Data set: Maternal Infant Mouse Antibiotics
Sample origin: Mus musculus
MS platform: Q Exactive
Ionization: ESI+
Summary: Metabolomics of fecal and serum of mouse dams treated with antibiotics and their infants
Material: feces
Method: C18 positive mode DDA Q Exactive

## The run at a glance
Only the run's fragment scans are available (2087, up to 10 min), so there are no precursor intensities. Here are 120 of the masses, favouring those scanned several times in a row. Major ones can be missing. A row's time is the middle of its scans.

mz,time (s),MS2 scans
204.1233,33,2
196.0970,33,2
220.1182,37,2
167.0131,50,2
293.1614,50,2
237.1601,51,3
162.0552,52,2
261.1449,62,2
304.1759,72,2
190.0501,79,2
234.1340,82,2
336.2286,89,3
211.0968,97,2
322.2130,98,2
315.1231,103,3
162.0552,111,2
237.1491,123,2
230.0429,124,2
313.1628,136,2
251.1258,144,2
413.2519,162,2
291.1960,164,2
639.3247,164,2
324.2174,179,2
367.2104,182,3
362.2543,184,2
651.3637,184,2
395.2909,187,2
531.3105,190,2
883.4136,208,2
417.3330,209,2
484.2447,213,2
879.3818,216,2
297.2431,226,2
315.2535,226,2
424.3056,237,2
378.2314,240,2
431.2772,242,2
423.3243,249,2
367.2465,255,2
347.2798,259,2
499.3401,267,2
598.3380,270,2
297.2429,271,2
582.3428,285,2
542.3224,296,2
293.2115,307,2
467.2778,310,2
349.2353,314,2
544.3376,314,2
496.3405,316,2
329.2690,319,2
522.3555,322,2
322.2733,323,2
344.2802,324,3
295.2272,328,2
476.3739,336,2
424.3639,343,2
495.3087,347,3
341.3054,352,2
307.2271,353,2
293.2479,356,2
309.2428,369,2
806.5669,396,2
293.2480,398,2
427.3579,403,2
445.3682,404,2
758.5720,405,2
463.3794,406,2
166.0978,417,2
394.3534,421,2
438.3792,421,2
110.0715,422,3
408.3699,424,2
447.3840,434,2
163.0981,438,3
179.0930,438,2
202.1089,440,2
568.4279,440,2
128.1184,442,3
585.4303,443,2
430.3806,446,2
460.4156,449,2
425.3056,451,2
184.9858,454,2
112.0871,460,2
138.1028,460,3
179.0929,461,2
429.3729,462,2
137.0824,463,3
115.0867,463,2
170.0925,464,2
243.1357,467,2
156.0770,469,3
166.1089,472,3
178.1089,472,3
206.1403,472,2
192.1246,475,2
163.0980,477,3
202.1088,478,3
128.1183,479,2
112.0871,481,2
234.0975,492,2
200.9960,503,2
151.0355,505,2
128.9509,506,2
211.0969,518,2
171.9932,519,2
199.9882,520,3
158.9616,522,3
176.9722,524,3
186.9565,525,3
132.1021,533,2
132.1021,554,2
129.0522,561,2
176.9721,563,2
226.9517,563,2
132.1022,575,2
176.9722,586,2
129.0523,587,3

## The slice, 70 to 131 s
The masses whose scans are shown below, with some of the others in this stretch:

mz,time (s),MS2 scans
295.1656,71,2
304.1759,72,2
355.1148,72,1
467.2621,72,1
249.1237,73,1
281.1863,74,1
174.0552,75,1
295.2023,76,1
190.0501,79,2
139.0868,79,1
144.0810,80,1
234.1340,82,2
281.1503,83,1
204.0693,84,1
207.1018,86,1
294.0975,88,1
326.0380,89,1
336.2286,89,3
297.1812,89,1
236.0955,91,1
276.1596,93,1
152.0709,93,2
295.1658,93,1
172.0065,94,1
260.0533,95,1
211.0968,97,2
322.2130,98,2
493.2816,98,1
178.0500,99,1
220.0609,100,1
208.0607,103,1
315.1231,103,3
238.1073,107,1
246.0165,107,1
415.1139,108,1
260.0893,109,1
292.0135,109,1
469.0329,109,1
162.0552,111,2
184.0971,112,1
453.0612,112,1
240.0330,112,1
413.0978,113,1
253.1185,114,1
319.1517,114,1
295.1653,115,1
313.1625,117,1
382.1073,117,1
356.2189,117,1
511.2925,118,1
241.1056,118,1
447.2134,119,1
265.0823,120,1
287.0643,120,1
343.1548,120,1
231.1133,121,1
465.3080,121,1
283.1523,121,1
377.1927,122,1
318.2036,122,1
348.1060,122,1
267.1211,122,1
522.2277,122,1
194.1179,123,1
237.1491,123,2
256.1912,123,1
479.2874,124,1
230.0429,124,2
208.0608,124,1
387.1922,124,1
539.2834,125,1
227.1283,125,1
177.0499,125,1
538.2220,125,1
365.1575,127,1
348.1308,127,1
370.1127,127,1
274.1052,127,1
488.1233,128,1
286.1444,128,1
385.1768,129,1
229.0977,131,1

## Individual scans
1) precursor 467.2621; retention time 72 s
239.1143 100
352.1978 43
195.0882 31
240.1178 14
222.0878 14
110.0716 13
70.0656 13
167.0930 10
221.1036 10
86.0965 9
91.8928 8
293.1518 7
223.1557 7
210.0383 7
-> Ion C21H35N6O6+, likely [M+H]+ of C21H34N6O6; structure open. Likely class: Polypeptides.
Annotated peaks:
70.0656: C4H8N+
86.0965: C5H12N+
110.0716: C5H8N3+
167.0930: C7H11N4O+
195.0882: C8H11N4O2+
221.1036: C10H13N4O2+
222.0878: C10H12N3O3+
223.1557: C11H19N4O+
239.1143: C10H15N4O3+
352.1978: C16H26N5O4+ (loss of C5H9NO2)

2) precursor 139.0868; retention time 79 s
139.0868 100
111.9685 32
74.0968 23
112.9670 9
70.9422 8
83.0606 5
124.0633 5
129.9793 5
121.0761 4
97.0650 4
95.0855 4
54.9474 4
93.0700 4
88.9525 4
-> Best ion formula, uncertain: C7H11N2O+. This spectrum alone may not be enough to confirm it.

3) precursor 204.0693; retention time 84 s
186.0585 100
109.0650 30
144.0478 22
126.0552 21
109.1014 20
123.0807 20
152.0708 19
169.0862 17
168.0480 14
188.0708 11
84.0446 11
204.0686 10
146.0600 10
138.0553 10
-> Composition C8H14NO3S+; not identified further.
Annotated peaks:
84.0446: C4H6NO+ (loss of C4H8O2S)
109.0650: C7H9O+ (loss of CH5NO2S)
109.1014: C8H13+ (loss of HNO3S)
123.0807: C8H11O+ (loss of H3NO2S)
126.0552: C6H8NO2+ (loss of C2H6OS)
138.0553: C7H8NO2+
144.0478: C6H10NOS+ (loss of C2H4O2)
152.0708: C8H10NO2+
168.0480: C8H10NOS+ (loss of 2 H2O)
186.0585: C8H12NO2S+ (loss of H2O)
204.0686: C8H14NO3S+ (precursor)

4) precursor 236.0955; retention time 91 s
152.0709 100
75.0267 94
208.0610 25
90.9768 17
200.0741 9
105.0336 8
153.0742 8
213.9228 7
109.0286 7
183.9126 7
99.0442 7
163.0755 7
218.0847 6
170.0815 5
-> Ion C9H18NO4S+, likely [M+H]+ of C9H17NO4S; structure open.
Chance of each structure for C9H17NO4S [M+H]+:
CSCCNC(=O)CC(C)(O)CC(=O)O (in silico) 0.12
other 0.88
Annotated peaks:
75.0267: C3H7S+ (loss of C6H11NO4)
99.0442: C5H7O2+ (loss of C4H11NO2S)
105.0336: C7H5O+
109.0286: C6H5O2+
152.0709: C8H10NO2+
170.0815: C8H12NO3+
200.0741: C9H14NO2S+ (loss of 2 H2O)
218.0847: C9H16NO3S+ (loss of H2O)

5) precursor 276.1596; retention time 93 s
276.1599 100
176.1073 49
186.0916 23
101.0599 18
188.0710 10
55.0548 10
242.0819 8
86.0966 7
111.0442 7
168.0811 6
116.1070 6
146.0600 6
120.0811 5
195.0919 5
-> Composition C16H22NO3+; not identified further.
Annotated peaks:
55.0548: C4H7+
86.0966: C5H12N+ (loss of C11H10O3)
101.0599: C5H9O2+ (loss of C11H13NO)
111.0442: C6H7O2+ (loss of C10H15NO)
116.1070: C6H14NO+ (loss of C10H8O2)
120.0811: C8H10N+ (loss of C8H12O3)
146.0600: C9H8NO+ (loss of C7H14O2)
176.1073: C11H14NO+ (loss of C5H8O2)
186.0916: C12H12NO+ (loss of C4H10O2)
188.0710: C11H10NO2+ (loss of C5H12O)
276.1599: C16H22NO3+ (precursor)

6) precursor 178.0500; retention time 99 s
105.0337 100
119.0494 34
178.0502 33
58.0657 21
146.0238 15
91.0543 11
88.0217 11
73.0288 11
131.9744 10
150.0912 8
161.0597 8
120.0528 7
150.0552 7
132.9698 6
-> Ion C9H8NO3+, likely [M+H]+ of C9H7NO3; structure open.
Annotated peaks:
73.0288: C3H5O2+ (loss of C6H3NO)
91.0543: C7H7+ (loss of C2HNO3)
105.0337: C7H5O+ (loss of C2H3NO2)
119.0494: C8H7O+ (loss of CHNO2)
150.0552: C8H8NO2+ (loss of CO)
178.0502: C9H8NO3+ (precursor)

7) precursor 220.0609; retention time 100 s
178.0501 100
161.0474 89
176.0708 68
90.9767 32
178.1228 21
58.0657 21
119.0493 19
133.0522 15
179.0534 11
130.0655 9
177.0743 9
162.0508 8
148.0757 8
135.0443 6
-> Composition C11H10NO4+; not identified further.
Annotated peaks:
119.0493: C8H7O+ (loss of C3H3NO3)
130.0655: C9H8N+ (loss of C2H2O4)
133.0522: C8H7NO+•
135.0443: C8H7O2+ (loss of C3H3NO2)
148.0757: C9H10NO+ (loss of C2O3)
161.0474: C9H7NO2+•
176.0708: C10H10NO2+ (loss of CO2)
178.0501: C9H8NO3+ (loss of C2H2O)

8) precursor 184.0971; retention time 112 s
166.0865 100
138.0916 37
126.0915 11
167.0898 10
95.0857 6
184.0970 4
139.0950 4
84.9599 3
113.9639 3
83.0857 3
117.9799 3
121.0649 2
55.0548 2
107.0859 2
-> Ion C9H14NO3+, likely [M+H]+ of C9H13NO3; structure open.
Annotated peaks:
95.0857: C7H11+ (loss of C2H3NO3)
126.0915: C7H12NO+ (loss of C2H2O2)
138.0916: C8H12NO+ (loss of CH2O2)
166.0865: C9H12NO2+ (loss of H2O)
184.0970: C9H14NO3+ (precursor)

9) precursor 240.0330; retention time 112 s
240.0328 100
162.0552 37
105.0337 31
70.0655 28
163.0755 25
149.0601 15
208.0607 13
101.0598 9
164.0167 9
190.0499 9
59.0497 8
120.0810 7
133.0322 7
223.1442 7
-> Formula only (level 4): C10H9NO4S, [M+H]+.
Annotated peaks:
105.0337: C7H5O+ (loss of C3H5NO3S)
120.0810: C8H10N+ (loss of C2O4S)
149.0601: C9H9O2+ (loss of CHNO2S)
162.0552: C9H8NO2+ (loss of CH2O2S)
164.0167: C8H6NOS+ (loss of C2H4O3)
190.0499: C10H8NO3+ (loss of H2OS)
208.0607: C10H10NO4+ (loss of S)
240.0328: C10H10NO4S+ (precursor)

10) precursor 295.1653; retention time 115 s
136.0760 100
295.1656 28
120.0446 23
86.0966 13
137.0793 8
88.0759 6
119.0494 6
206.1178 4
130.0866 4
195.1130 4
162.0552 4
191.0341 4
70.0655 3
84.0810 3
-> C15H22N2O4, [M+H]+: H-Tyr-Leu-OH or an isomer (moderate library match). C(C(C)C)C(NC(=O)C(N)Cc1ccc(O)cc1)C(=O)O Ambiguous: H-Tyr-Ile-OH (CCC(C)C(NC(=O)C(N)Cc1ccc(O)cc1)C(=O)O) fits too. Belongs to Organic acids and derivatives > Carboxylic acids and derivatives.
Annotated peaks:
86.0966: C5H12N+
119.0494: C8H7O+ (loss of C7H16N2O3)
130.0866: C6H12NO2+ (loss of C9H11NO2)
136.0760: C8H10NO+ (loss of C7H13NO3)
295.1656: C15H23N2O4+ (precursor)

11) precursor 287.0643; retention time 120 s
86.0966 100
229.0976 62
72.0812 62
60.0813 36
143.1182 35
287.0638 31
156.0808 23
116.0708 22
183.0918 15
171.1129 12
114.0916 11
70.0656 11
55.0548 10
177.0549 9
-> Best ion formula, uncertain: C12H12N2NaO5+. This ion alone may not settle the call.

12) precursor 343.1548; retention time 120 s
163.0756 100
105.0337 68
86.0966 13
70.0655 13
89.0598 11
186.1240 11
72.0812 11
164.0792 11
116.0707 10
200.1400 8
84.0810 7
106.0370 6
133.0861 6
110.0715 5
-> By mass alone: 133.0861 C6H13O3+, 116.0707 C5H10NO2+, 110.0715 C5H8N3+, 89.0598 C4H9O2+, 86.0966 C5H12N+, 84.0810 C5H10N+, 72.0812 C4H10N+, 70.0655 C4H8N+.

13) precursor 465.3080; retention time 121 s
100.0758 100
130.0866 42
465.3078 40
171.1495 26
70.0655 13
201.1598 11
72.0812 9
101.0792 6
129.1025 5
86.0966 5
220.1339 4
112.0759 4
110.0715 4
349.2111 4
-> Ion C24H41N4O5+, likely [M+H]+ of C24H40N4O5; structure open.
Chance of each structure for C24H40N4O5 [M+H]+:
CC(=O)NCCCNCCCCN(CCCNC(=O)C(C)O)C(=O)CCc1ccc(O)cc1 (in silico) 0.11
other 0.89
Annotated peaks:
70.0655: C4H8N+
72.0812: C4H10N+
86.0966: C5H12N+
100.0758: C5H10NO+
129.1025: C6H13N2O+
130.0866: C6H12NO2+
171.1495: C9H19N2O+
201.1598: C10H21N2O2+
220.1339: C13H18NO2+
465.3078: C24H41N4O5+ (precursor)

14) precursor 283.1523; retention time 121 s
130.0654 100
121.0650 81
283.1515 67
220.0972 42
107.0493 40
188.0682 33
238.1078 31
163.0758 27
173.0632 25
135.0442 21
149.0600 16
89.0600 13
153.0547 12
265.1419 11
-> Best ion formula, uncertain: C13H24NaO5+. A better scan would help confirm this.
Annotated peaks:
89.0600: C4H9O2+ (loss of C9H15NaO3)
107.0493: C7H7O+
121.0650: C8H9O+
135.0442: C8H7O2+
149.0600: C9H9O2+
153.0547: C8H9O3+
163.0758: C10H11O2+
265.1419: C13H22NaO4+ (loss of H2O)
283.1515: C13H24NaO5+ (precursor)

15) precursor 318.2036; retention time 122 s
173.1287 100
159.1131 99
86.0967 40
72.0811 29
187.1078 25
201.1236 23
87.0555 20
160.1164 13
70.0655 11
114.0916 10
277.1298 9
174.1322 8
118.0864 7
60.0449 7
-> Ion C14H28N3O5+, likely [M+H]+ of C14H27N3O5; structure open. Likely class: Carboxylic acids and derivatives.
Chance of each structure for C14H27N3O5 [M+H]+:
Ser-Val-Ile, CCC(C)C(NC(=O)C(NC(=O)C(N)CO)C(C)C)C(=O)O 0.20
Ser-Val-Leu, CC(C)CC(NC(=O)C(NC(=O)C(N)CO)C(C)C)C(=O)O 0.15
Ser-Leu-Val, CC(C)CC(NC(=O)C(N)CO)C(=O)NC(C(=O)O)C(C)C 0.07
other 0.58
Annotated peaks:
60.0449: C2H6NO+
70.0655: C4H8N+
72.0811: C4H10N+
86.0967: C5H12N+
87.0555: C3H7N2O+
114.0916: C6H12NO+
118.0864: C5H12NO2+
159.1131: C7H15N2O2+ (loss of C7H13NO3)
173.1287: C8H17N2O2+ (loss of C6H11NO3)
187.1078: C8H15N2O3+ (loss of C6H13NO2)
201.1236: C9H17N2O3+ (loss of C5H11NO2)

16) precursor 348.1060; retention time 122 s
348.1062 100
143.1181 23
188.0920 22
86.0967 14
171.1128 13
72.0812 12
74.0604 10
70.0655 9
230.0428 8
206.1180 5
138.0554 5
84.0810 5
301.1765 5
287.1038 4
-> By mass alone: 171.1128 C8H15N2O2+, 143.1181 C7H15N2O+, 138.0554 C7H8NO2+, 86.0967 C5H12N+, 84.0810 C5H10N+, 74.0604 C3H8NO+, 72.0812 C4H10N+, 70.0655 C4H8N+. Possible markers: 86.0967 (leucine or isoleucine immonium), 84.0810 (lysine or pipecolate immonium), 70.0655 (proline immonium).

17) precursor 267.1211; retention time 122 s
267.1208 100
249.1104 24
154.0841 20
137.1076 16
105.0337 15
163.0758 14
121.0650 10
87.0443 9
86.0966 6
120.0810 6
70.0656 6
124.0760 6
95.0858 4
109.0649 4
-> Neutral losses: H2O to 249.1104. By mass alone: 137.1076 C8H13N2+, 124.0760 C7H10NO+, 121.0650 C8H9O+, 120.0810 C8H10N+, 109.0649 C7H9O+, 95.0858 C7H11+, 87.0443 C4H7O2+, 86.0966 C5H12N+, 70.0656 C4H8N+. Possible markers: 120.0810 (phenylalanine immonium), 86.0966 (leucine or isoleucine immonium), 70.0656 (proline immonium).

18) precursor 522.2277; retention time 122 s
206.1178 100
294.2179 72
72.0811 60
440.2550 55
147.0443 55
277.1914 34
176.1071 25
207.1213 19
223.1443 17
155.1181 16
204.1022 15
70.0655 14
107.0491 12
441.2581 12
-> Tentative formulas, best first: C25H36N3O7S+ 0.39. By mass alone: 155.1181 C8H15N2O+, 107.0491 C7H7O+, 72.0811 C4H10N+, 70.0655 C4H8N+.

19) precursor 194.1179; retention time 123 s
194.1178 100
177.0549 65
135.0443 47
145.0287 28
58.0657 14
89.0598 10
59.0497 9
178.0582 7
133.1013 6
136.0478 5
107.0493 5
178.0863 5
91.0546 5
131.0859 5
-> Best ion formula, uncertain: C11H16NO2+.

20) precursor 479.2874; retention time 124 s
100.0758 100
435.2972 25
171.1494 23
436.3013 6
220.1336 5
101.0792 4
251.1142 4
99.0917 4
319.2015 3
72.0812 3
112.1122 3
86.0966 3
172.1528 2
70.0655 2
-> Neutral losses: CO2 to 435.2972. By mass alone: 171.1494 C9H19N2O+, 100.0758 C5H10NO+.

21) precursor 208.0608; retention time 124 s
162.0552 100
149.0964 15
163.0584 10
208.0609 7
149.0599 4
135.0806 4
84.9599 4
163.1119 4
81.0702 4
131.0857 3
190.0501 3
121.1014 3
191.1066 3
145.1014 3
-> Ion C10H10NO4+, likely [M+H]+ of C10H9NO4; structure open.
Annotated peaks:
149.0599: C9H9O2+ (loss of CHNO2)
162.0552: C9H8NO2+ (loss of CH2O2)
208.0609: C10H10NO4+ (precursor)

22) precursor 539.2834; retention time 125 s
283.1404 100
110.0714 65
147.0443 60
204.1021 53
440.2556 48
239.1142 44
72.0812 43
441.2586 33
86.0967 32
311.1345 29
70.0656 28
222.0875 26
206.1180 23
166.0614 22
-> Tentative formulas, best first: C24H39N6O8+ 0.17. By mass alone: 110.0714 C5H8N3+, 86.0967 C5H12N+, 72.0812 C4H10N+, 70.0656 C4H8N+. Possible markers: 110.0714 (histidine immonium), 86.0967 (leucine or isoleucine immonium), 70.0656 (proline immonium).

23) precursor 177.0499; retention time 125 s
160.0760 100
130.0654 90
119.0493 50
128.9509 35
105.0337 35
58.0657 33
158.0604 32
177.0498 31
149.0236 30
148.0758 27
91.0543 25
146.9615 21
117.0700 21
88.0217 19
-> By mass alone: 130.0654 C9H8N+, 117.0700 C9H9+, 91.0543 C7H7+. Possible markers: 130.0654 (indole methylene), 91.0543 (benzyl or tropylium).

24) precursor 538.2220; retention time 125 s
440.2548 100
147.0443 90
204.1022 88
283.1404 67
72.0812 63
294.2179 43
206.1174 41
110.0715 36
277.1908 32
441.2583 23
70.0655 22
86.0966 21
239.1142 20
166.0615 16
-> By mass alone: 110.0715 C5H8N3+, 86.0966 C5H12N+, 72.0812 C4H10N+, 70.0655 C4H8N+. Possible markers: 110.0715 (histidine immonium), 86.0966 (leucine or isoleucine immonium), 70.0655 (proline immonium).

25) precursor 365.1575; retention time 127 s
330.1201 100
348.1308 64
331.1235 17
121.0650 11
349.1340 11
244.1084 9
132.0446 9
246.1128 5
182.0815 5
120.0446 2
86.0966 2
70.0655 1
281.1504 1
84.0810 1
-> Best ion formula, uncertain: C15H21N6O5+.
Annotated peaks:
121.0650: C8H9O+
132.0446: C8H6NO+
182.0815: C9H12NO3+ (loss of C6H9N5O2)
244.1084: C13H14N3O2+ (loss of C2H7N3O3)
330.1201: C15H16N5O4+ (loss of H2O + NH3)
348.1308: C15H18N5O5+ (loss of NH3)

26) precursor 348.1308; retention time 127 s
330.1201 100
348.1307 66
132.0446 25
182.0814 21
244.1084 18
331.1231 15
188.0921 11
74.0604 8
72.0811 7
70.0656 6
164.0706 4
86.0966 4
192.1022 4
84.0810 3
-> Best ion formula, uncertain: C15H18N5O5+. This ion alone may not settle the call.
Annotated peaks:
70.0656: C4H8N+
72.0811: C4H10N+
74.0604: C3H8NO+
132.0446: C8H6NO+
164.0706: C9H10NO2+ (loss of C6H8N4O3)
182.0814: C9H12NO3+ (loss of C6H6N4O2)
188.0921: C8H14NO4+ (loss of C7H4N4O)
244.1084: C13H14N3O2+ (loss of C2H4N2O3)
330.1201: C15H16N5O4+ (loss of H2O)
348.1307: C15H18N5O5+ (precursor)

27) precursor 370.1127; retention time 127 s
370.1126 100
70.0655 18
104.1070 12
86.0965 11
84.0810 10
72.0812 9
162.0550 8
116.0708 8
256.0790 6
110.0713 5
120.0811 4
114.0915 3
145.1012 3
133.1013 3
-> Best ion formula, uncertain: C15H17N5NaO5+. This ion alone may not settle the call.
Annotated peaks:
70.0655: C4H8N+
72.0812: C4H10N+
84.0810: C5H10N+
86.0965: C5H12N+
110.0713: C5H8N3+
114.0915: C6H12NO+
116.0708: C5H10NO2+
120.0811: C8H10N+
133.1013: C10H13+
145.1012: C11H13+
162.0550: C9H8NO2+
370.1126: C15H17N5NaO5+ (precursor)

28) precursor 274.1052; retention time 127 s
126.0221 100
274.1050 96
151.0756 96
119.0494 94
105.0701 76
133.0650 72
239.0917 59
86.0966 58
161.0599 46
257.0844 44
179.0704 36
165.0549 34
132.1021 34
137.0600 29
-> Ion C13H17NNaO4+, likely [M+Na]+ of C13H17NO4; structure open. Likely class: Carboxylic acids and derivatives. This ion alone may not settle the call.
Annotated peaks:
86.0966: C5H12N+ (loss of C8H5NaO4)
105.0701: C8H9+ (loss of C5H8NNaO4)
119.0494: C8H7O+ (loss of C5H10NNaO3)
132.1021: C6H14NO2+ (loss of C7H3NaO2)
133.0650: C9H9O+ (loss of C4H8NNaO3)
137.0600: C8H9O2+ (loss of C5H8NNaO2)
151.0756: C9H11O2+ (loss of C4H6NNaO2)
161.0599: C10H9O2+ (loss of C3H8NNaO2)
165.0549: C9H9O3+ (loss of C4H8NNaO)
179.0704: C10H11O3+ (loss of C3H6NNaO)
274.1050: C13H17NNaO4+ (precursor)

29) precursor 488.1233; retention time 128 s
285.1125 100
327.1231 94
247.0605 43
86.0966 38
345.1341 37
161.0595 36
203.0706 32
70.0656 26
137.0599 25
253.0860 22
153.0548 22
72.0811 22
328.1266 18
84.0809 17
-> By mass alone: 153.0548 C8H9O3+, 137.0599 C8H9O2+, 86.0966 C5H12N+, 84.0809 C5H10N+, 72.0811 C4H10N+, 70.0656 C4H8N+. Possible markers: 86.0966 (leucine or isoleucine immonium), 84.0809 (lysine or pipecolate immonium), 70.0656 (proline immonium).

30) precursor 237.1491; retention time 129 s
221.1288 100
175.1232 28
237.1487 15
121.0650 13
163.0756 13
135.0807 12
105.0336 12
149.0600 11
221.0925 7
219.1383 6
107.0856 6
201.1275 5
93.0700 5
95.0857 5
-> Ion C14H21O3+, likely [M+H]+ of C14H20O3; structure open. Much of the strong signal is not assigned to this ion.

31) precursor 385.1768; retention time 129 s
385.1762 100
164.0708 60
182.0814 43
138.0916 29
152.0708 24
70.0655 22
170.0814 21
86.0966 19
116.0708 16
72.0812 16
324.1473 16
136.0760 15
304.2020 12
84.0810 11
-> Tentative formulas, best first: C21H25N2O5+ 0.39. By mass alone: 170.0814 C8H12NO3+, 152.0708 C8H10NO2+, 138.0916 C8H12NO+, 136.0760 C8H10NO+, 116.0708 C5H10NO2+, 86.0966 C5H12N+, 84.0810 C5H10N+, 72.0812 C4H10N+, 70.0655 C4H8N+. Possible markers: 136.0760 (tyrosine immonium), 86.0966 (leucine or isoleucine immonium), 84.0810 (lysine or pipecolate immonium).

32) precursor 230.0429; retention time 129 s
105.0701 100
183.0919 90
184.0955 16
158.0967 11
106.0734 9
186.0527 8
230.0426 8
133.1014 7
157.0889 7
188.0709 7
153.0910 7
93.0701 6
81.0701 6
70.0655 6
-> Appears at about the same time as scan 21, and together they fit one molecule, C10H9NO4, as [M+H]+ there and [M+Na]+ here. So this ion is probably C10H9NNaO4+.

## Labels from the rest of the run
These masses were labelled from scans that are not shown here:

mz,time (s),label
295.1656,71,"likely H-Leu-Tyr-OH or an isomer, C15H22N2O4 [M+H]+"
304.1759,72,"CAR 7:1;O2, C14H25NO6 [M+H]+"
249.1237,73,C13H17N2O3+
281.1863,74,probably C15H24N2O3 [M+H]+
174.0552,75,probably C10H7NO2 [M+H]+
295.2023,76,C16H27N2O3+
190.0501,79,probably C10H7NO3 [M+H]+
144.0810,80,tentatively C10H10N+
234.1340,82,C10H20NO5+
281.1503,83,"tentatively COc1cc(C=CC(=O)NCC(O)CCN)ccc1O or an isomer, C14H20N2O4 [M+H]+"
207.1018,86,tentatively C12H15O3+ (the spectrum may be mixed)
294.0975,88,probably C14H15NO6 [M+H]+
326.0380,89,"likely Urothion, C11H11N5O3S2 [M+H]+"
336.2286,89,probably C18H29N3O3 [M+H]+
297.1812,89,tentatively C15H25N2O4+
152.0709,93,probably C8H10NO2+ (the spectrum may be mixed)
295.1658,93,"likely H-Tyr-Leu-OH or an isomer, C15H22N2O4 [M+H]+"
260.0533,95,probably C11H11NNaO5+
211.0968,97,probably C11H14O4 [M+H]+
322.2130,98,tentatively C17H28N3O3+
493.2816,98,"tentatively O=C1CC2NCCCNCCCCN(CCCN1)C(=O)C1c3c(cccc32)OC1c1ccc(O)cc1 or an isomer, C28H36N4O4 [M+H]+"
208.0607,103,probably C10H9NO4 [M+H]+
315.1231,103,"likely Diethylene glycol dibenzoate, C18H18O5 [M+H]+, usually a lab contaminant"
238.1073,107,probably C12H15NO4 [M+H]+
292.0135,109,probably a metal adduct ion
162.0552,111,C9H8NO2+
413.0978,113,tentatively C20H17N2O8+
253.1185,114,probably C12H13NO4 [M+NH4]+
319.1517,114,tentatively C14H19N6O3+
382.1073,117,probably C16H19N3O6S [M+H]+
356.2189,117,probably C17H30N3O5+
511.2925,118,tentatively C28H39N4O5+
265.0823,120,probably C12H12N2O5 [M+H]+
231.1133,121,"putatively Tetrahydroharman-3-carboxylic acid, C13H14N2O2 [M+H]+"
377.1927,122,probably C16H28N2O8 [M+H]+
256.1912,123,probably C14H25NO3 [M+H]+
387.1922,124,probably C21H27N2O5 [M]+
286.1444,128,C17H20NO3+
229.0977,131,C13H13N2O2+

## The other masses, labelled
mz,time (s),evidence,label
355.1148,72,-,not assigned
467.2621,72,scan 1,probably C21H34N6O6 [M+H]+
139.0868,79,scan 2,tentatively C7H11N2O+
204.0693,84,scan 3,C8H14NO3S+
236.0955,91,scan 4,probably C9H17NO4S [M+H]+
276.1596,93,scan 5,C16H22NO3+
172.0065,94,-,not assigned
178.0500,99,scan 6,probably C9H7NO3 [M+H]+
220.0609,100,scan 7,C11H10NO4+
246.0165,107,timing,probably [M+K]+ of the molecule that gives 208.0607 (C10H9NO4)
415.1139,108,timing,probably [2M+H]+ of the molecule that gives 208.0607 (C10H9NO4)
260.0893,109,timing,probably [M+Na]+ of the molecule that gives 238.1073 (C12H15NO4)
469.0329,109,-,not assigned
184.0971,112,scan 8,probably C9H13NO3 [M+H]+
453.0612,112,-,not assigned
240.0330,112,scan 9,probably C10H9NO4S [M+H]+
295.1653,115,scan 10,"tentatively H-Tyr-Leu-OH or an isomer, C15H22N2O4 [M+H]+"
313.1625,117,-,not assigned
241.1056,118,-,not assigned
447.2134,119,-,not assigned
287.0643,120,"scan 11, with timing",probably [M+Na]+ of the molecule that gives 265.0823 (C12H12N2O5)
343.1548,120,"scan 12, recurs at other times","not assigned (perhaps background, or a peak's tail)"
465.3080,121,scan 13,probably C24H40N4O5 [M+H]+
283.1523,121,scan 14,tentatively C13H24NaO5+
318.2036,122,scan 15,probably C14H27N3O5 [M+H]+
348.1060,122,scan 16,not assigned
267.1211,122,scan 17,not assigned
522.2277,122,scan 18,not assigned
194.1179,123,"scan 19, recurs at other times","tentatively C11H16NO2+ (perhaps background, or a peak's tail)"
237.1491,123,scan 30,probably C14H20O3 [M+H]+ (the spectrum may be mixed)
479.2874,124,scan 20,not assigned
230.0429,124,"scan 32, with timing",probably [M+Na]+ of the molecule that gives 208.0608 (C10H9NO4)
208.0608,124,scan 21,probably C10H9NO4 [M+H]+
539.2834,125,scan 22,not assigned
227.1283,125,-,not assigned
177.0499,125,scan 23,not assigned
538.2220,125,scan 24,not assigned
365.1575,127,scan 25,tentatively C15H21N6O5+
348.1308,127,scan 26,tentatively C15H18N5O5+
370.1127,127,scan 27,tentatively C15H17N5NaO5+
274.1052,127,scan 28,probably C13H17NO4 [M+Na]+
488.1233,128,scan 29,not assigned
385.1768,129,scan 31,not assigned

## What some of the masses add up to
- At 103 s, 3 masses probably come from one molecule, C10H9NO4: 208.0607 [M+H]+, 246.0165 [M+K]+ and 415.1139 [2M+H]+.
- At 107 s, 2 masses probably come from one molecule, C12H15NO4: 238.1073 [M+H]+ and 260.0893 [M+Na]+.
- At 120 s, 2 masses probably come from one molecule, C12H12N2O5: 265.0823 [M+H]+ and 287.0643 [M+Na]+.
- At 124 s, 2 masses probably come from one molecule, C10H9NO4: 208.0608 [M+H]+ and 230.0429 [M+Na]+.